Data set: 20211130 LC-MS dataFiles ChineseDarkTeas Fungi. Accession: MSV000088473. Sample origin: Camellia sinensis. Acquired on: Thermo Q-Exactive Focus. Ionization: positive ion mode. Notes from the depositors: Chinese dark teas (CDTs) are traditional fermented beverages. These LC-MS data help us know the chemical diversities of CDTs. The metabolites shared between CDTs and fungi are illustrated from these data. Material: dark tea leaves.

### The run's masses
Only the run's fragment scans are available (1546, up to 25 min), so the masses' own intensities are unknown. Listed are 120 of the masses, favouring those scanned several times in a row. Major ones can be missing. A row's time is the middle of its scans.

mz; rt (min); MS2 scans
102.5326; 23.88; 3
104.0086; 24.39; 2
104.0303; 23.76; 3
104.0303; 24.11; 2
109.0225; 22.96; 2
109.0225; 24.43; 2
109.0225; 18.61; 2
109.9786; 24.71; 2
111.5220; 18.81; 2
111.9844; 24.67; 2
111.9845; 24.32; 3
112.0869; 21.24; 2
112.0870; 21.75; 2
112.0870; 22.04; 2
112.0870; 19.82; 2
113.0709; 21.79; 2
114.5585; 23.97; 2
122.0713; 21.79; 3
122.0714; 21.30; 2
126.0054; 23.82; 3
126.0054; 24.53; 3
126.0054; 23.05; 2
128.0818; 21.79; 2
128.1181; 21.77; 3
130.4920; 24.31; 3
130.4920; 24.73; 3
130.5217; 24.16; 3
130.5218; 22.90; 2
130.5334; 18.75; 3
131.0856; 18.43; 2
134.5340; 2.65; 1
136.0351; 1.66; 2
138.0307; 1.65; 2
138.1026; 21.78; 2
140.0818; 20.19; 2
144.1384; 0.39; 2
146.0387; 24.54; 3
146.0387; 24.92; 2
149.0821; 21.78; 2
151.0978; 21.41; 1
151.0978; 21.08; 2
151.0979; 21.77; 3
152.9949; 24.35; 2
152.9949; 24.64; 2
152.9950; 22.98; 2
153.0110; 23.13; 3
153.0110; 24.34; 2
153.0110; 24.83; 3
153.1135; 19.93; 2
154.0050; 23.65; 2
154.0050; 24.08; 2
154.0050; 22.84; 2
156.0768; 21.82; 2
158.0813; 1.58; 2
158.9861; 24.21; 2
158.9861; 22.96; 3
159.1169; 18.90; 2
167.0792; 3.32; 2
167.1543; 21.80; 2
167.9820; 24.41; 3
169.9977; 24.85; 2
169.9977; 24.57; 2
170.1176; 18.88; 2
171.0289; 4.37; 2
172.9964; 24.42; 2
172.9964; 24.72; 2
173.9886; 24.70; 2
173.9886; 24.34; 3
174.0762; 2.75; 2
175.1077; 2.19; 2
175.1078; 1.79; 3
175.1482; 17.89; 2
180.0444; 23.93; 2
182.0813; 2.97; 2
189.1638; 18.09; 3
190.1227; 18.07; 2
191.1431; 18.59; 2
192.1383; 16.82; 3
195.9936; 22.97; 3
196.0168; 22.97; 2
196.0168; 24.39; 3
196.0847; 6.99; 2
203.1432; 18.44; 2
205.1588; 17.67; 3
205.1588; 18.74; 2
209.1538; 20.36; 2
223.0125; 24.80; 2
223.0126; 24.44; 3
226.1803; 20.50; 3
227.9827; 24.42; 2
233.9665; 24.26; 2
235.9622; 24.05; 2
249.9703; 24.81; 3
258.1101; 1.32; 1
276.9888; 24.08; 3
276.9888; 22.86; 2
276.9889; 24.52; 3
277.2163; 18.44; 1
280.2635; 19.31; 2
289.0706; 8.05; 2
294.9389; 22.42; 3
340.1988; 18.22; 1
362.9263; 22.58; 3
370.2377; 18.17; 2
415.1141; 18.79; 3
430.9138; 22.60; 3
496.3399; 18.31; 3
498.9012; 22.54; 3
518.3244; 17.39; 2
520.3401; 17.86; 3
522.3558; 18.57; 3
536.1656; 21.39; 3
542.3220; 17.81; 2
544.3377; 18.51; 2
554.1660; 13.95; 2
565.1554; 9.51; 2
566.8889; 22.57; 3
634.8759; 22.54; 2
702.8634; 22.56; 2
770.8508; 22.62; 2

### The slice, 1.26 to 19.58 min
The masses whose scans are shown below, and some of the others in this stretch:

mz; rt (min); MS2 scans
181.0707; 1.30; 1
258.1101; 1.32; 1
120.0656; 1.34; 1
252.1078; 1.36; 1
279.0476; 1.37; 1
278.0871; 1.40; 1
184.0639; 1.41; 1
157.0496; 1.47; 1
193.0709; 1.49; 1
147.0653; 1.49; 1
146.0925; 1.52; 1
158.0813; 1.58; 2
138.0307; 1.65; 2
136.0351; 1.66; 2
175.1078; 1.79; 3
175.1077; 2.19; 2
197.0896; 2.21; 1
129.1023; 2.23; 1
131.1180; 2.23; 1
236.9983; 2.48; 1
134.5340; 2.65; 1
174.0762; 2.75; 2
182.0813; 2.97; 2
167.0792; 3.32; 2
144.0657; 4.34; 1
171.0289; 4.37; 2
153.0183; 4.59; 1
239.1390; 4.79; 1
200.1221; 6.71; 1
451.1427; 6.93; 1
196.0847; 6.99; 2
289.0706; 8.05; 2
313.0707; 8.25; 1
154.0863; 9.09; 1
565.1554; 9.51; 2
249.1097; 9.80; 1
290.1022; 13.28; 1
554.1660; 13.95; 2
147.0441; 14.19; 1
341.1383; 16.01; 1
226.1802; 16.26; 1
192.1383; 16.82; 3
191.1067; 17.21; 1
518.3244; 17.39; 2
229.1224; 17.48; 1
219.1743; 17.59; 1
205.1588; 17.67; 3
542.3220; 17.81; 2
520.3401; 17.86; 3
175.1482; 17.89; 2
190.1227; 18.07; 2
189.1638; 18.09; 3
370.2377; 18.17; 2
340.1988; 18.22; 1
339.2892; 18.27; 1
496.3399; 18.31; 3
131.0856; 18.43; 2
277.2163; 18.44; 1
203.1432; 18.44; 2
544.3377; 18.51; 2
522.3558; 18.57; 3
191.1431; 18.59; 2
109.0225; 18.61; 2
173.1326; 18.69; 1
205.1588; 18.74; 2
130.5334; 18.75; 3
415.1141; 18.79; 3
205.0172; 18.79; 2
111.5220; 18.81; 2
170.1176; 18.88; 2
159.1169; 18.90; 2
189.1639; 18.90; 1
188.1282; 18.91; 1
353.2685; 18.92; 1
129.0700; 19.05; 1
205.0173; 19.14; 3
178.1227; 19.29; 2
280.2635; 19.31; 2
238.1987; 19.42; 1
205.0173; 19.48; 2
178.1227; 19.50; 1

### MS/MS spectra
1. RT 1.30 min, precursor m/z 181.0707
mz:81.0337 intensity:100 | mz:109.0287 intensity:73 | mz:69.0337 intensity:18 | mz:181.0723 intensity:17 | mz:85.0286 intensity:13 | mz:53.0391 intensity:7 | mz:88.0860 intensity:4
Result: The ion is C6H13O6+. Likely class: Organooxygen compounds.
Assigned peaks:
- 53.0391 C4H5+
- 69.0337 C4H5O+
- 81.0337 C5H5O+
- 85.0286 C4H5O2+
- 109.0287 C6H5O2+
- 181.0723 precursor

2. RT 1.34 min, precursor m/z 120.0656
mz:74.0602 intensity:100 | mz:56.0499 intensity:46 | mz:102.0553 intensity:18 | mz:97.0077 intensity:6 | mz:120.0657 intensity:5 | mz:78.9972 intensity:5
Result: Likely formula C4H9NO3 ([M+H]+, ion C4H10NO3+). Likely class: Carboxylic acids and derivatives.
Assigned peaks:
- 56.0499 C3H6N+ loss of CH2O2 + H2O
- 74.0602 C3H8NO+ loss of CH2O2
- 102.0553 C4H8NO2+ loss of H2O
- 120.0657 precursor
Ranked candidates for C4H9NO3 [M+H]+:
- 16% threonine, CC(O)C(N)C(=O)O
- 84% something else

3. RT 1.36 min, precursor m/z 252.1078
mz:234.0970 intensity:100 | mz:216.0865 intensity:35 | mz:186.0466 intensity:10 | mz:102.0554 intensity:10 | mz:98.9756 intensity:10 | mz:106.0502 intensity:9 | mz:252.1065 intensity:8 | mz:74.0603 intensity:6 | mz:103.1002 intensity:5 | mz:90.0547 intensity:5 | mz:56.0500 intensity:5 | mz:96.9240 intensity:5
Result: Likely formula C9H17NO7 ([M+H]+, ion C9H18NO7+). Likely class: Carboxylic acids and derivatives.
Assigned peaks:
- 56.0500 C3H6N+
- 74.0603 C3H8NO+
- 90.0547 C3H8NO2+
- 102.0554 C4H8NO2+
- 106.0502 C3H8NO3+
- 216.0865 C9H14NO5+ loss of 2 H2O
- 234.0970 C9H16NO6+ loss of H2O
- 252.1065 precursor
Ranked candidates for C9H17NO7 [M+H]+:
- 21% N-(1-Deoxy-1-fructosyl)alanine, CC(NCC1(O)OC(CO)C(O)C1O)C(=O)O
- 16% N-(1-deoxy-fructopyranos-1-yl)-alanine betaine, CC(NCC1(O)OCC(O)C(O)C1O)C(=O)O
- 14% CC(NC(C=O)C(O)C(O)C(O)CO)C(=O)O
- 4% CC(NCC(=O)C(O)C(O)C(O)CO)C(=O)O
- 45% something else

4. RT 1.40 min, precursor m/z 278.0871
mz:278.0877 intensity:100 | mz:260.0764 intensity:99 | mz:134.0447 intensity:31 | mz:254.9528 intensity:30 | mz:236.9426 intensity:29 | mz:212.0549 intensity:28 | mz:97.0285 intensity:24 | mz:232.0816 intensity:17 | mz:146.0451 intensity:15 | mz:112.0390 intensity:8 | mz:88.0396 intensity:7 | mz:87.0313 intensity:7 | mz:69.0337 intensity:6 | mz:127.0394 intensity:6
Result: The ion is C10H16NO8+.
Assigned peaks:
- 69.0337 C4H5O+
- 88.0396 C3H6NO2+
- 97.0285 C5H5O2+
- 112.0390 C5H6NO2+
- 127.0394 C6H7O3+
- 134.0447 C4H8NO4+
- 146.0451 C5H8NO4+
- 212.0549 C9H10NO5+
- 232.0816 C9H14NO6+ loss of CH2O2
- 260.0764 C10H14NO7+ loss of H2O
- 278.0877 precursor
Ranked candidates for C10H17NO9 [M+H-H2O]+:
- 6% O=CC(NC(CC(=O)O)C(=O)O)C(O)C(O)C(O)CO
- 5% O=C(O)CC(NCC(=O)C(O)C(O)C(O)CO)C(=O)O
- 89% something else

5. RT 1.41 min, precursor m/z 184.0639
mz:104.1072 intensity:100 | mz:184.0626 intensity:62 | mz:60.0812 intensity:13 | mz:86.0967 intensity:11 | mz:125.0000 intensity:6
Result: The ion is C5H14NO4S+.
Assigned peaks:
- 60.0812 C3H10N+
- 86.0967 C5H12N+ loss of H2O4S
- 104.1072 C5H14NO+ loss of SO3
- 184.0626 precursor

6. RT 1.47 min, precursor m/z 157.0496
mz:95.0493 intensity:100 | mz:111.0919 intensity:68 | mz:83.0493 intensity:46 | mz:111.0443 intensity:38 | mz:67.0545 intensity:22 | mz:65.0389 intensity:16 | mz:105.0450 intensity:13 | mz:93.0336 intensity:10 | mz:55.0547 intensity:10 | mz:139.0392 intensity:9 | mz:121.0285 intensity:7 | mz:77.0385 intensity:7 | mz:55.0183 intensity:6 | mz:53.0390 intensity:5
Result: The ion is C7H9O4+. Possibly formed in the source.
Assigned peaks:
- 53.0390 C4H5+
- 55.0183 C3H3O+
- 55.0547 C4H7+
- 65.0389 C5H5+ loss of C2H4O4
- 67.0545 C5H7+ loss of C2H2O4
- 77.0385 C6H5+ loss of CH4O4
- 83.0493 C5H7O+ loss of C2H2O3
- 93.0336 C6H5O+ loss of CH2O2 + H2O
- 95.0493 C6H7O+ loss of CH2O3
- 111.0443 C6H7O2+ loss of CH2O2
- 121.0285 C7H5O2+ loss of 2 H2O
- 139.0392 C7H7O3+ loss of H2O

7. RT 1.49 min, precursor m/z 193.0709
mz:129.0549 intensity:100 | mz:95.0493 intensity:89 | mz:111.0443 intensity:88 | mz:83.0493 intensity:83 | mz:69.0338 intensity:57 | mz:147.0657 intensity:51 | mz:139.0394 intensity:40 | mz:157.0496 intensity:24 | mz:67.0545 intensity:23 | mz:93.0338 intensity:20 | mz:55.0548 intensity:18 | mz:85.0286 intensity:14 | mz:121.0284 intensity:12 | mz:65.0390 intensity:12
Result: Quinic acid, C7H12O6, [M+H]+, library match (level 2). SMILES O=C(O)C1(O)CC(O)C(O)C(O)C1. Belongs to Organooxygen compounds.
Assigned peaks:
- 55.0548 C4H7+
- 65.0390 C5H5+
- 67.0545 C5H7+
- 69.0338 C4H5O+
- 83.0493 C5H7O+
- 85.0286 C4H5O2+
- 93.0338 C6H5O+
- 95.0493 C6H7O+
- 111.0443 C6H7O2+
- 121.0284 C7H5O2+
- 129.0549 C6H9O3+ loss of CH2O2 + H2O
- 139.0394 C7H7O3+ loss of 3 H2O
- 147.0657 C6H11O4+ loss of CH2O2
- 157.0496 C7H9O4+ loss of 2 H2O

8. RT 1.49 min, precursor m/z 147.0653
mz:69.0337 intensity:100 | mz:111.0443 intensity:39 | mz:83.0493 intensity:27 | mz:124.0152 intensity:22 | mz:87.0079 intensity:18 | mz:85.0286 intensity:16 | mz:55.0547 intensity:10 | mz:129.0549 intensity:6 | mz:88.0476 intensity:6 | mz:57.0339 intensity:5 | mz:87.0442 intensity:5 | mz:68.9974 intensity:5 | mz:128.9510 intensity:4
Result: The ion is C6H11O4+. Possibly formed in the source.
Assigned peaks:
- 55.0547 C4H7+ loss of C2H4O4
- 57.0339 C3H5O+ loss of C3H6O3
- 68.9974 C3HO2+
- 69.0337 C4H5O+ loss of C2H6O3
- 83.0493 C5H7O+ loss of CH2O2 + H2O
- 85.0286 C4H5O2+ loss of C2H6O2
- 87.0079 C3H3O3+ loss of C3H8O
- 87.0442 C4H7O2+ loss of C2H4O2
- 111.0443 C6H7O2+ loss of 2 H2O
- 129.0549 C6H9O3+ loss of H2O

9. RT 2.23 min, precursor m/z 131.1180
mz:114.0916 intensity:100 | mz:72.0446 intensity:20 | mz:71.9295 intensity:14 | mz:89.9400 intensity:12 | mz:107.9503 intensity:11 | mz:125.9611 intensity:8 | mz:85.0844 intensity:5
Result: Likely formula C6H14N2O ([M+H]+, ion C6H15N2O+).
Assigned peaks:
- 72.0446 C3H6NO+ loss of C3H9N
- 114.0916 C6H12NO+ loss of NH3
Ranked candidates for C6H14N2O [M+H]+:
- 12% N-acetylputrescine, CC(=O)NCCCCN
- 7% 4-amino-N,N-dimethylbutanamide, CN(C)C(=O)CCCN
- 81% something else

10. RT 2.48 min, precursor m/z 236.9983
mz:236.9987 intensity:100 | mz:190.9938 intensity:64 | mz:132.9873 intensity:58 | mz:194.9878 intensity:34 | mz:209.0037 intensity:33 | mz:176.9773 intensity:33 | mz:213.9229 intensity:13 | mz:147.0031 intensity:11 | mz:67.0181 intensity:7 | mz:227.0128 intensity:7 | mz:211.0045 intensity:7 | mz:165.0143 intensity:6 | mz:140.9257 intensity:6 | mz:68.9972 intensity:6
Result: Precursor loses CO to 209.0037, C2H2O to 194.9878, CH2O2 to 190.9938, C2H4O2 to 176.9773. Small ions: 67.0181 C4H3O+.

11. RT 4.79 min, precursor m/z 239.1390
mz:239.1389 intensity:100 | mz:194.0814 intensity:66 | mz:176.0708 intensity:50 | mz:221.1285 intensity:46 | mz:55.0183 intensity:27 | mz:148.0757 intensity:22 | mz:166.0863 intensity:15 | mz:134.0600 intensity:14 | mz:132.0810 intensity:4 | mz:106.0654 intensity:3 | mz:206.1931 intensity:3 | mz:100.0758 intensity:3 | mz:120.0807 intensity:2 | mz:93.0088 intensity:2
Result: The ion is C12H19N2O3+.
Assigned peaks:
- 55.0183 C3H3O+
- 106.0654 C7H8N+
- 132.0810 C9H10N+
- 134.0600 C8H8NO+
- 148.0757 C9H10NO+ loss of C3H9NO2
- 166.0863 C9H12NO2+ loss of C3H7NO
- 176.0708 C10H10NO2+
- 194.0814 C10H12NO3+ loss of C2H7N
- 221.1285 C12H17N2O2+ loss of H2O
- 239.1389 precursor

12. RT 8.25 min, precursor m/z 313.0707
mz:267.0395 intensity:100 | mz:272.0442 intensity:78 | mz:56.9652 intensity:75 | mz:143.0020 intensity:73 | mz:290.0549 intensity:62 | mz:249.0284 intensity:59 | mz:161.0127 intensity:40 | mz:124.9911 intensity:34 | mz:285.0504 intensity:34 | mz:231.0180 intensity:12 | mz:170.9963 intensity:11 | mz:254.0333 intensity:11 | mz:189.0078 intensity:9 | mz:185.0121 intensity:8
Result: Likely calcium adduct ion: CaC11H17N2O6+.

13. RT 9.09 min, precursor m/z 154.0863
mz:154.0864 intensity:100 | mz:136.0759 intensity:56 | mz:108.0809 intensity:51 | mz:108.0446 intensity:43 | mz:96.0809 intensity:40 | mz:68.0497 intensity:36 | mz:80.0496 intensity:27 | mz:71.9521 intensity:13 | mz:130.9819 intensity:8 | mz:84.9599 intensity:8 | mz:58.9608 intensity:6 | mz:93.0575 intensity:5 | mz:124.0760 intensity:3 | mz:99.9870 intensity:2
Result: Likely formula C8H11NO2 ([M+H]+, ion C8H12NO2+).
Assigned peaks:
- 68.0497 C4H6N+ loss of C4H6O2
- 80.0496 C5H6N+ loss of C3H6O2
- 96.0809 C6H10N+ loss of C2H2O2
- 108.0446 C6H6NO+ loss of C2H6O
- 108.0809 C7H10N+ loss of CH2O2
- 124.0760 C7H10NO+ loss of CH2O
- 136.0759 C8H10NO+ loss of H2O
- 154.0864 precursor
Ranked candidates for C8H11NO2 [M+H]+:
- 18% CCn1cccc1C(=O)CO (in silico)
- 82% something else

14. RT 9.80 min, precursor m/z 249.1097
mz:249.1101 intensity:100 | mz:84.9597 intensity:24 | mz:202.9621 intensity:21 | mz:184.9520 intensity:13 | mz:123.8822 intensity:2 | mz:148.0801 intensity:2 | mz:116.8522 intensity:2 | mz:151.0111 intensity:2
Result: The ion is C12H18NaO4+. This ion alone may not settle the call.

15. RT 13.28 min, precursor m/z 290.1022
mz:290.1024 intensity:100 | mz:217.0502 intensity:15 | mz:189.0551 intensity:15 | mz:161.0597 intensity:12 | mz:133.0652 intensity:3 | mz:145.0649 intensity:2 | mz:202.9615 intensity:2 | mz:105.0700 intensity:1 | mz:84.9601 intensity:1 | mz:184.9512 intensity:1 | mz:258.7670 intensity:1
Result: Best ion formula, uncertain: C15H16NO5+.
Assigned peaks:
- 105.0700 C8H9+
- 133.0652 C9H9O+
- 145.0649 C10H9O+
- 161.0597 C10H9O2+
- 189.0551 C11H9O3+
- 217.0502 C12H9O4+ loss of C3H7NO
- 290.1024 precursor

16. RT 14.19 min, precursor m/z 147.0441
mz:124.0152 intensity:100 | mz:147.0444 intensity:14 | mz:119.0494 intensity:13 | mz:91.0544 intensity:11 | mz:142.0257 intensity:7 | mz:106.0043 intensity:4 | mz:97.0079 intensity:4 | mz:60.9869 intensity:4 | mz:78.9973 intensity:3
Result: The ion is C9H7O2+. Some main peaks are unassigned, so the spectrum may be mixed.

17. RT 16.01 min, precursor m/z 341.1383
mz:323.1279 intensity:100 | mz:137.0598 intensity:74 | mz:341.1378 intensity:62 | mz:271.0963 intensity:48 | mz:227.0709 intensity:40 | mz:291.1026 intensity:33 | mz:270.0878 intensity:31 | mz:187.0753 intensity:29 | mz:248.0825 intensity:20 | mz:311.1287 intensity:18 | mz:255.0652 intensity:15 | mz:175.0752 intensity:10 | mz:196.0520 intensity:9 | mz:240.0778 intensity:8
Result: The ion is C20H21O5+. Likely class: Furanoid lignans.
Assigned peaks:
- 137.0598 C8H9O2+
- 175.0752 C11H11O2+
- 187.0753 C12H11O2+
- 227.0709 C14H11O3+
- 255.0652 C15H11O4+ loss of C5H10O
- 271.0963 C16H15O4+ loss of C4H6O
- 291.1026 C19H15O3+
- 311.1287 C19H19O4+ loss of CH2O
- 323.1279 C20H19O4+ loss of H2O
- 341.1378 precursor

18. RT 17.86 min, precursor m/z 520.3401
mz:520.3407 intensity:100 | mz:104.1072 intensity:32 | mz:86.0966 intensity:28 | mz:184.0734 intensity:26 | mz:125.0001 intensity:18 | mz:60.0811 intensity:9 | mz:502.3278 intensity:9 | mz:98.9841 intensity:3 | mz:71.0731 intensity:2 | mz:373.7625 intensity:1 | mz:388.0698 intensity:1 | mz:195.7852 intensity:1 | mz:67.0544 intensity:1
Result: Fragments are those of a lysophosphatidylcholine. Mass fits LPC 18:2, C26H50NO7P, as [M+H]+. Double-bond position and branching are not determined.
Assigned peaks:
- 60.0811 C3H10N+
- 86.0966 C5H12N+
- 98.9841 H4O4P+
- 104.1072 C5H14NO+
- 125.0001 C2H6O4P+
- 184.0734 C5H15NO4P+
- 520.3407 precursor

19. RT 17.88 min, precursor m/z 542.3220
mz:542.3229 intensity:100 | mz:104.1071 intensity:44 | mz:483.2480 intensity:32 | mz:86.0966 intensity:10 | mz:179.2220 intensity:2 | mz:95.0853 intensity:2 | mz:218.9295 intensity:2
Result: Elutes with scan 18, and together they fit one molecule, C26H50NO7P, as [M+H]+ there and [M+Na]+ here. So this ion is probably C26H50NNaO7P+.
Assigned peaks:
- 86.0966 C5H12N+
- 95.0853 C7H11+
- 104.1071 C5H14NO+
- 483.2480 C23H41NaO7P+ loss of C3H9N
- 542.3229 precursor

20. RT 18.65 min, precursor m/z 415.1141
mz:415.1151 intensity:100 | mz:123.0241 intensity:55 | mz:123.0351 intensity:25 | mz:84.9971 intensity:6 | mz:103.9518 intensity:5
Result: Likely formula C26H16F2O3 ([M+H]+, ion C26H17F2O3+). Likely class: Benzene and substituted derivatives. A better scan would help confirm this.
Assigned peaks:
- 123.0241 C7H4FO+
- 415.1151 precursor
Ranked candidates for C26H16F2O3 [M+H]+:
- 33% O=C(c1ccc(F)cc1)c1ccc(Oc2ccc(C(=O)c3ccc(F)cc3)cc2)cc1
- 5% O=C(c1ccc(Oc2ccc(C(=O)c3ccccc3F)cc2)cc1)c1ccccc1F
- 5% O=C(c1ccc(Oc2ccc(C(=O)c3cccc(F)c3)cc2)cc1)c1cccc(F)c1
- 57% something else

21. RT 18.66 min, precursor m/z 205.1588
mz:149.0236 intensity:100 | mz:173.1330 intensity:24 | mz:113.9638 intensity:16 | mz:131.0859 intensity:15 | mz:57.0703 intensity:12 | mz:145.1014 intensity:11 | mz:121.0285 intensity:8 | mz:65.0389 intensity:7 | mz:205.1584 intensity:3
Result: The ion is C14H21O+. A better scan would help confirm this. Some main peaks are unassigned, so the spectrum may be mixed.

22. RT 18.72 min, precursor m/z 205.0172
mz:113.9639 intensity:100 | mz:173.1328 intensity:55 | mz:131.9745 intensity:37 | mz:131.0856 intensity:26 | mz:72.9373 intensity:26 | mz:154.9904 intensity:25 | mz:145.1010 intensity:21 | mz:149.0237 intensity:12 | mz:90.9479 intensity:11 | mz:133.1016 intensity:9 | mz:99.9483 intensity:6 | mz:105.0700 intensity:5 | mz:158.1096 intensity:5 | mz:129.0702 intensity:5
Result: Likely inorganic or metal-containing ion. A better scan would help confirm this.

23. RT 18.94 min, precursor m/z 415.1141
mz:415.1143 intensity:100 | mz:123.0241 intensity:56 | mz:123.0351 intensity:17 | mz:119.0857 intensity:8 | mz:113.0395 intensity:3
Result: Likely formula C26H16F2O3 ([M+H]+, ion C26H17F2O3+). Likely class: Benzene and substituted derivatives.
Ranked candidates for C26H16F2O3 [M+H]+:
- 49% O=C(c1ccc(F)cc1)c1ccc(Oc2ccc(C(=O)c3ccc(F)cc3)cc2)cc1
- 5% O=C(c1ccc(Oc2ccc(C(=O)c3cccc(F)c3)cc2)cc1)c1cccc(F)c1
- 46% something else

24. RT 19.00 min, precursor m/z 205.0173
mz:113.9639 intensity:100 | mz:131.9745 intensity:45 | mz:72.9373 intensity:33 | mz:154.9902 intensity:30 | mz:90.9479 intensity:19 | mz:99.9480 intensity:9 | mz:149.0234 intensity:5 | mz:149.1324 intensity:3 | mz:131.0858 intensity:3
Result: Likely inorganic or metal-containing ion.

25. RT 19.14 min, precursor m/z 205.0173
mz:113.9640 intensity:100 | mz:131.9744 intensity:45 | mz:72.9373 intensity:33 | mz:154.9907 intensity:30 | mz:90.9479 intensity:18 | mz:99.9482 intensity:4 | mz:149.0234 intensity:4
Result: Likely inorganic or metal-containing ion.

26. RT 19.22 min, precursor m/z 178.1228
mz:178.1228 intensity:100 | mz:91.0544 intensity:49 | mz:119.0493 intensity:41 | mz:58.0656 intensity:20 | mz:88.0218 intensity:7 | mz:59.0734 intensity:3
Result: The ion is C11H16NO+.
Assigned peaks:
- 58.0656 C3H8N+
- 91.0544 C7H7+ loss of C4H9NO
- 119.0493 C8H7O+ loss of C3H9N
- 178.1228 precursor
Ranked candidates for C11H16NO [M]+:
- 34% (3-formylphenyl)methyl-trimethylazanium, C[N+](C)(C)Cc1cccc(C=O)c1
- 27% (2-formylphenyl)methyl-trimethylazanium, C[N+](C)(C)Cc1ccccc1C=O
- 16% trimethyl(phenacyl)azanium, C[N+](C)(C)CC(=O)c1ccccc1
- 4% (4-formylphenyl)methyl-trimethylazanium, C[N+](C)(C)Cc1ccc(C=O)cc1
- 19% something else

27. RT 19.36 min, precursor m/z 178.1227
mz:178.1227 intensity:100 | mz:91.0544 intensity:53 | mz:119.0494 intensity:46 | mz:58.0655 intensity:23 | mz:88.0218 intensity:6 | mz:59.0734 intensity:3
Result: The ion is C11H16NO+.
Assigned peaks:
- 58.0655 C3H8N+
- 91.0544 C7H7+ loss of C4H9NO
- 119.0494 C8H7O+ loss of C3H9N
- 178.1227 precursor
Ranked candidates for C11H16NO [M]+:
- 34% (3-formylphenyl)methyl-trimethylazanium, C[N+](C)(C)Cc1cccc(C=O)c1
- 27% (2-formylphenyl)methyl-trimethylazanium, C[N+](C)(C)Cc1ccccc1C=O
- 16% trimethyl(phenacyl)azanium, C[N+](C)(C)CC(=O)c1ccccc1
- 4% (4-formylphenyl)methyl-trimethylazanium, C[N+](C)(C)Cc1ccc(C=O)cc1
- 19% something else

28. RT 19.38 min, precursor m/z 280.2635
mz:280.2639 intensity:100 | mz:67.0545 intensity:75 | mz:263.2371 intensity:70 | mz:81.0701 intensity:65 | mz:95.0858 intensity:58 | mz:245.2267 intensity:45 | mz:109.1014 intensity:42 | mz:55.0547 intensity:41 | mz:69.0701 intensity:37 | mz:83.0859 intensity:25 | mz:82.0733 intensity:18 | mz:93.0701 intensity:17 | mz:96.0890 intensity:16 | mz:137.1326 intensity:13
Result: The ion is C18H34NO+.
Assigned peaks:
- 55.0547 C4H7+
- 67.0545 C5H7+
- 69.0701 C5H9+
- 81.0701 C6H9+
- 83.0859 C6H11+
- 93.0701 C7H9+
- 95.0858 C7H11+
- 109.1014 C8H13+
- 137.1326 C10H17+
- 245.2267 C18H29+ loss of H2O + NH3
- 263.2371 C18H31O+ loss of NH3
- 280.2639 precursor

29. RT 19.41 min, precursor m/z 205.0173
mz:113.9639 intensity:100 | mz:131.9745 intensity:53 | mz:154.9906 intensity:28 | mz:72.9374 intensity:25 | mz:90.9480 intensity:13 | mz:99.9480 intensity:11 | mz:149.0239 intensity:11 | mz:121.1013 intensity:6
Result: Likely inorganic or metal-containing ion.

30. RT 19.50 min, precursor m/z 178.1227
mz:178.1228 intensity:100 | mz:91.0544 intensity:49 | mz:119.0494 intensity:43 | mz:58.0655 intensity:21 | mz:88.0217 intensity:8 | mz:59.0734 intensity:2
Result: The ion is C11H16NO+.
Assigned peaks:
- 58.0655 C3H8N+
- 91.0544 C7H7+ loss of C4H9NO
- 119.0494 C8H7O+ loss of C3H9N
- 178.1228 precursor
Ranked candidates for C11H16NO [M]+:
- 34% (3-formylphenyl)methyl-trimethylazanium, C[N+](C)(C)Cc1cccc(C=O)c1
- 27% (2-formylphenyl)methyl-trimethylazanium, C[N+](C)(C)Cc1ccccc1C=O
- 16% trimethyl(phenacyl)azanium, C[N+](C)(C)CC(=O)c1ccccc1
- 4% (4-formylphenyl)methyl-trimethylazanium, C[N+](C)(C)Cc1ccc(C=O)cc1
- 19% something else

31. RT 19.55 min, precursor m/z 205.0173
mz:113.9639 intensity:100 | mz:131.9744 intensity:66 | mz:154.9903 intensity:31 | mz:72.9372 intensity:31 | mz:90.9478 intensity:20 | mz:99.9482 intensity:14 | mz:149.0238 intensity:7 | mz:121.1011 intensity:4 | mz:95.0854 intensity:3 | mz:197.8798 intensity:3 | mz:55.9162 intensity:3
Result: Likely inorganic or metal-containing ion.

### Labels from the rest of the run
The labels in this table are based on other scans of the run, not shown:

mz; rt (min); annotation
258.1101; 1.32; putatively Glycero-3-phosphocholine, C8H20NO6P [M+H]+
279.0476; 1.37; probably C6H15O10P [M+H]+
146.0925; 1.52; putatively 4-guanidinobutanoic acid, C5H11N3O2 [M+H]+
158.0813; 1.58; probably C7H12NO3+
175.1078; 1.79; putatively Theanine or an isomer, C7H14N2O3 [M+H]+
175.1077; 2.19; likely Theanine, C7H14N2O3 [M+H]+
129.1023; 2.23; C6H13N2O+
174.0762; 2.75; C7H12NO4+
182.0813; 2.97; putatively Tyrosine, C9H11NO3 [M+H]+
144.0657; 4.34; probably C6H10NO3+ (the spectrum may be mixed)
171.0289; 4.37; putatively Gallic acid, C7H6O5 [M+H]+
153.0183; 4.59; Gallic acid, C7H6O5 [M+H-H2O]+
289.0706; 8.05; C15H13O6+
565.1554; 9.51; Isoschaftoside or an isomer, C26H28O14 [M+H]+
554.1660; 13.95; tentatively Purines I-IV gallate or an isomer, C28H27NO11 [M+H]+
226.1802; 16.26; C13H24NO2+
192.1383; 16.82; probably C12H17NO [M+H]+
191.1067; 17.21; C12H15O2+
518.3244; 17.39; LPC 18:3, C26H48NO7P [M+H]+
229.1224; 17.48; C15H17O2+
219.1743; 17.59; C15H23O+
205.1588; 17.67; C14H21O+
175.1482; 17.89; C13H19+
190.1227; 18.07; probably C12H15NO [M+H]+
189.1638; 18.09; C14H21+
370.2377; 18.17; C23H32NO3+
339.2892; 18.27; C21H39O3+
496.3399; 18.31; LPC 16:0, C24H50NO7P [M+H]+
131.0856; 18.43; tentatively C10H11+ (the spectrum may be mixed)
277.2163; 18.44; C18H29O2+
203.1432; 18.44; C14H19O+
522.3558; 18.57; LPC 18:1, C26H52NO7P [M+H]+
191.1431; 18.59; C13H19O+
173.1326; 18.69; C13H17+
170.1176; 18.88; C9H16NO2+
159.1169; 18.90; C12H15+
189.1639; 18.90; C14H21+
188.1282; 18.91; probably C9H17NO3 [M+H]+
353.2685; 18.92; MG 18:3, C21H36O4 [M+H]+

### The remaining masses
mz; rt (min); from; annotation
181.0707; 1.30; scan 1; C6H13O6+
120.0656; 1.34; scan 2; probably C4H9NO3 [M+H]+
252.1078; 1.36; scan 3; probably C9H17NO7 [M+H]+
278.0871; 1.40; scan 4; C10H16NO8+
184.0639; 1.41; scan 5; C5H14NO4S+
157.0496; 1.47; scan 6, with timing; probably [M+H-2H2O]+ of the molecule that gives 193.0709 (putatively Quinic acid)
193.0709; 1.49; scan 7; putatively Quinic acid, C7H12O6 [M+H]+
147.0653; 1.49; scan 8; C6H11O4+
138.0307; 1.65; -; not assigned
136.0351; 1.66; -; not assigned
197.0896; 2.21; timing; probably [M+Na]+ of the molecule that gives 175.1077 (likely Theanine)
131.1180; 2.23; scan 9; probably C6H14N2O [M+H]+
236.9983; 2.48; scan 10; not assigned
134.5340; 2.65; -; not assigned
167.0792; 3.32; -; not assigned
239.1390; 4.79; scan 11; C12H19N2O3+
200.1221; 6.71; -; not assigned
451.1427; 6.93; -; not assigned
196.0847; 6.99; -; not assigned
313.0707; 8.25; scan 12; probably a calcium adduct ion
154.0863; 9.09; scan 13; probably C8H11NO2 [M+H]+
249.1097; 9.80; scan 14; probably C12H18NaO4+
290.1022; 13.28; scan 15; tentatively C15H16NO5+
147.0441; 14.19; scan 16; probably C9H7O2+ (the spectrum may be mixed)
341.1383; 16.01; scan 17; C20H21O5+
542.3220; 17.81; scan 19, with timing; probably [M+Na]+ of the molecule that gives 520.3401 (LPC 18:2)
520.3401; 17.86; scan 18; LPC 18:2, C26H50NO7P [M+H]+
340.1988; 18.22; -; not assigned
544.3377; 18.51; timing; probably [M+Na]+ of the molecule that gives 522.3558 (LPC 18:1)
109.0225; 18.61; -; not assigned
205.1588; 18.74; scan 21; probably C14H21O+ (the spectrum may be mixed)
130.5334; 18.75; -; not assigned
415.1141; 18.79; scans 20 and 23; probably C26H16F2O3 [M+H]+
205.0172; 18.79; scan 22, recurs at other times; probably an inorganic or metal-containing ion (perhaps background, or a peak's tail)
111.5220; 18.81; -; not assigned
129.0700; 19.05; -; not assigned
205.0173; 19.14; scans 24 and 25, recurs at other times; probably an inorganic or metal-containing ion (perhaps background, or a peak's tail)
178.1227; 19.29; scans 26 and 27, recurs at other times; C11H16NO+ (perhaps background, or a peak's tail)
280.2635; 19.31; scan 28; C18H34NO+
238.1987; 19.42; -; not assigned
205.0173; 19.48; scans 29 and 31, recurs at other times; probably an inorganic or metal-containing ion (perhaps background, or a peak's tail)
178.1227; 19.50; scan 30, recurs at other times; C11H16NO+ (perhaps background, or a peak's tail)

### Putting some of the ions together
- At 1.49 min, 2 masses probably come from one molecule, putatively Quinic acid (C7H12O6): 193.0709 [M+H]+ and 157.0496 [M+H-2H2O]+.
- At 2.19 min, 2 masses probably come from one molecule, likely Theanine (C7H14N2O3): 175.1077 [M+H]+ and 197.0896 [M+Na]+.
- At 17.86 min, 2 masses probably come from one molecule, LPC 18:2 (C26H50NO7P): 520.3401 [M+H]+ and 542.3220 [M+Na]+.
- At 18.57 min, 2 masses probably come from one molecule, LPC 18:1 (C26H52NO7P): 522.3558 [M+H]+ and 544.3377 [M+Na]+.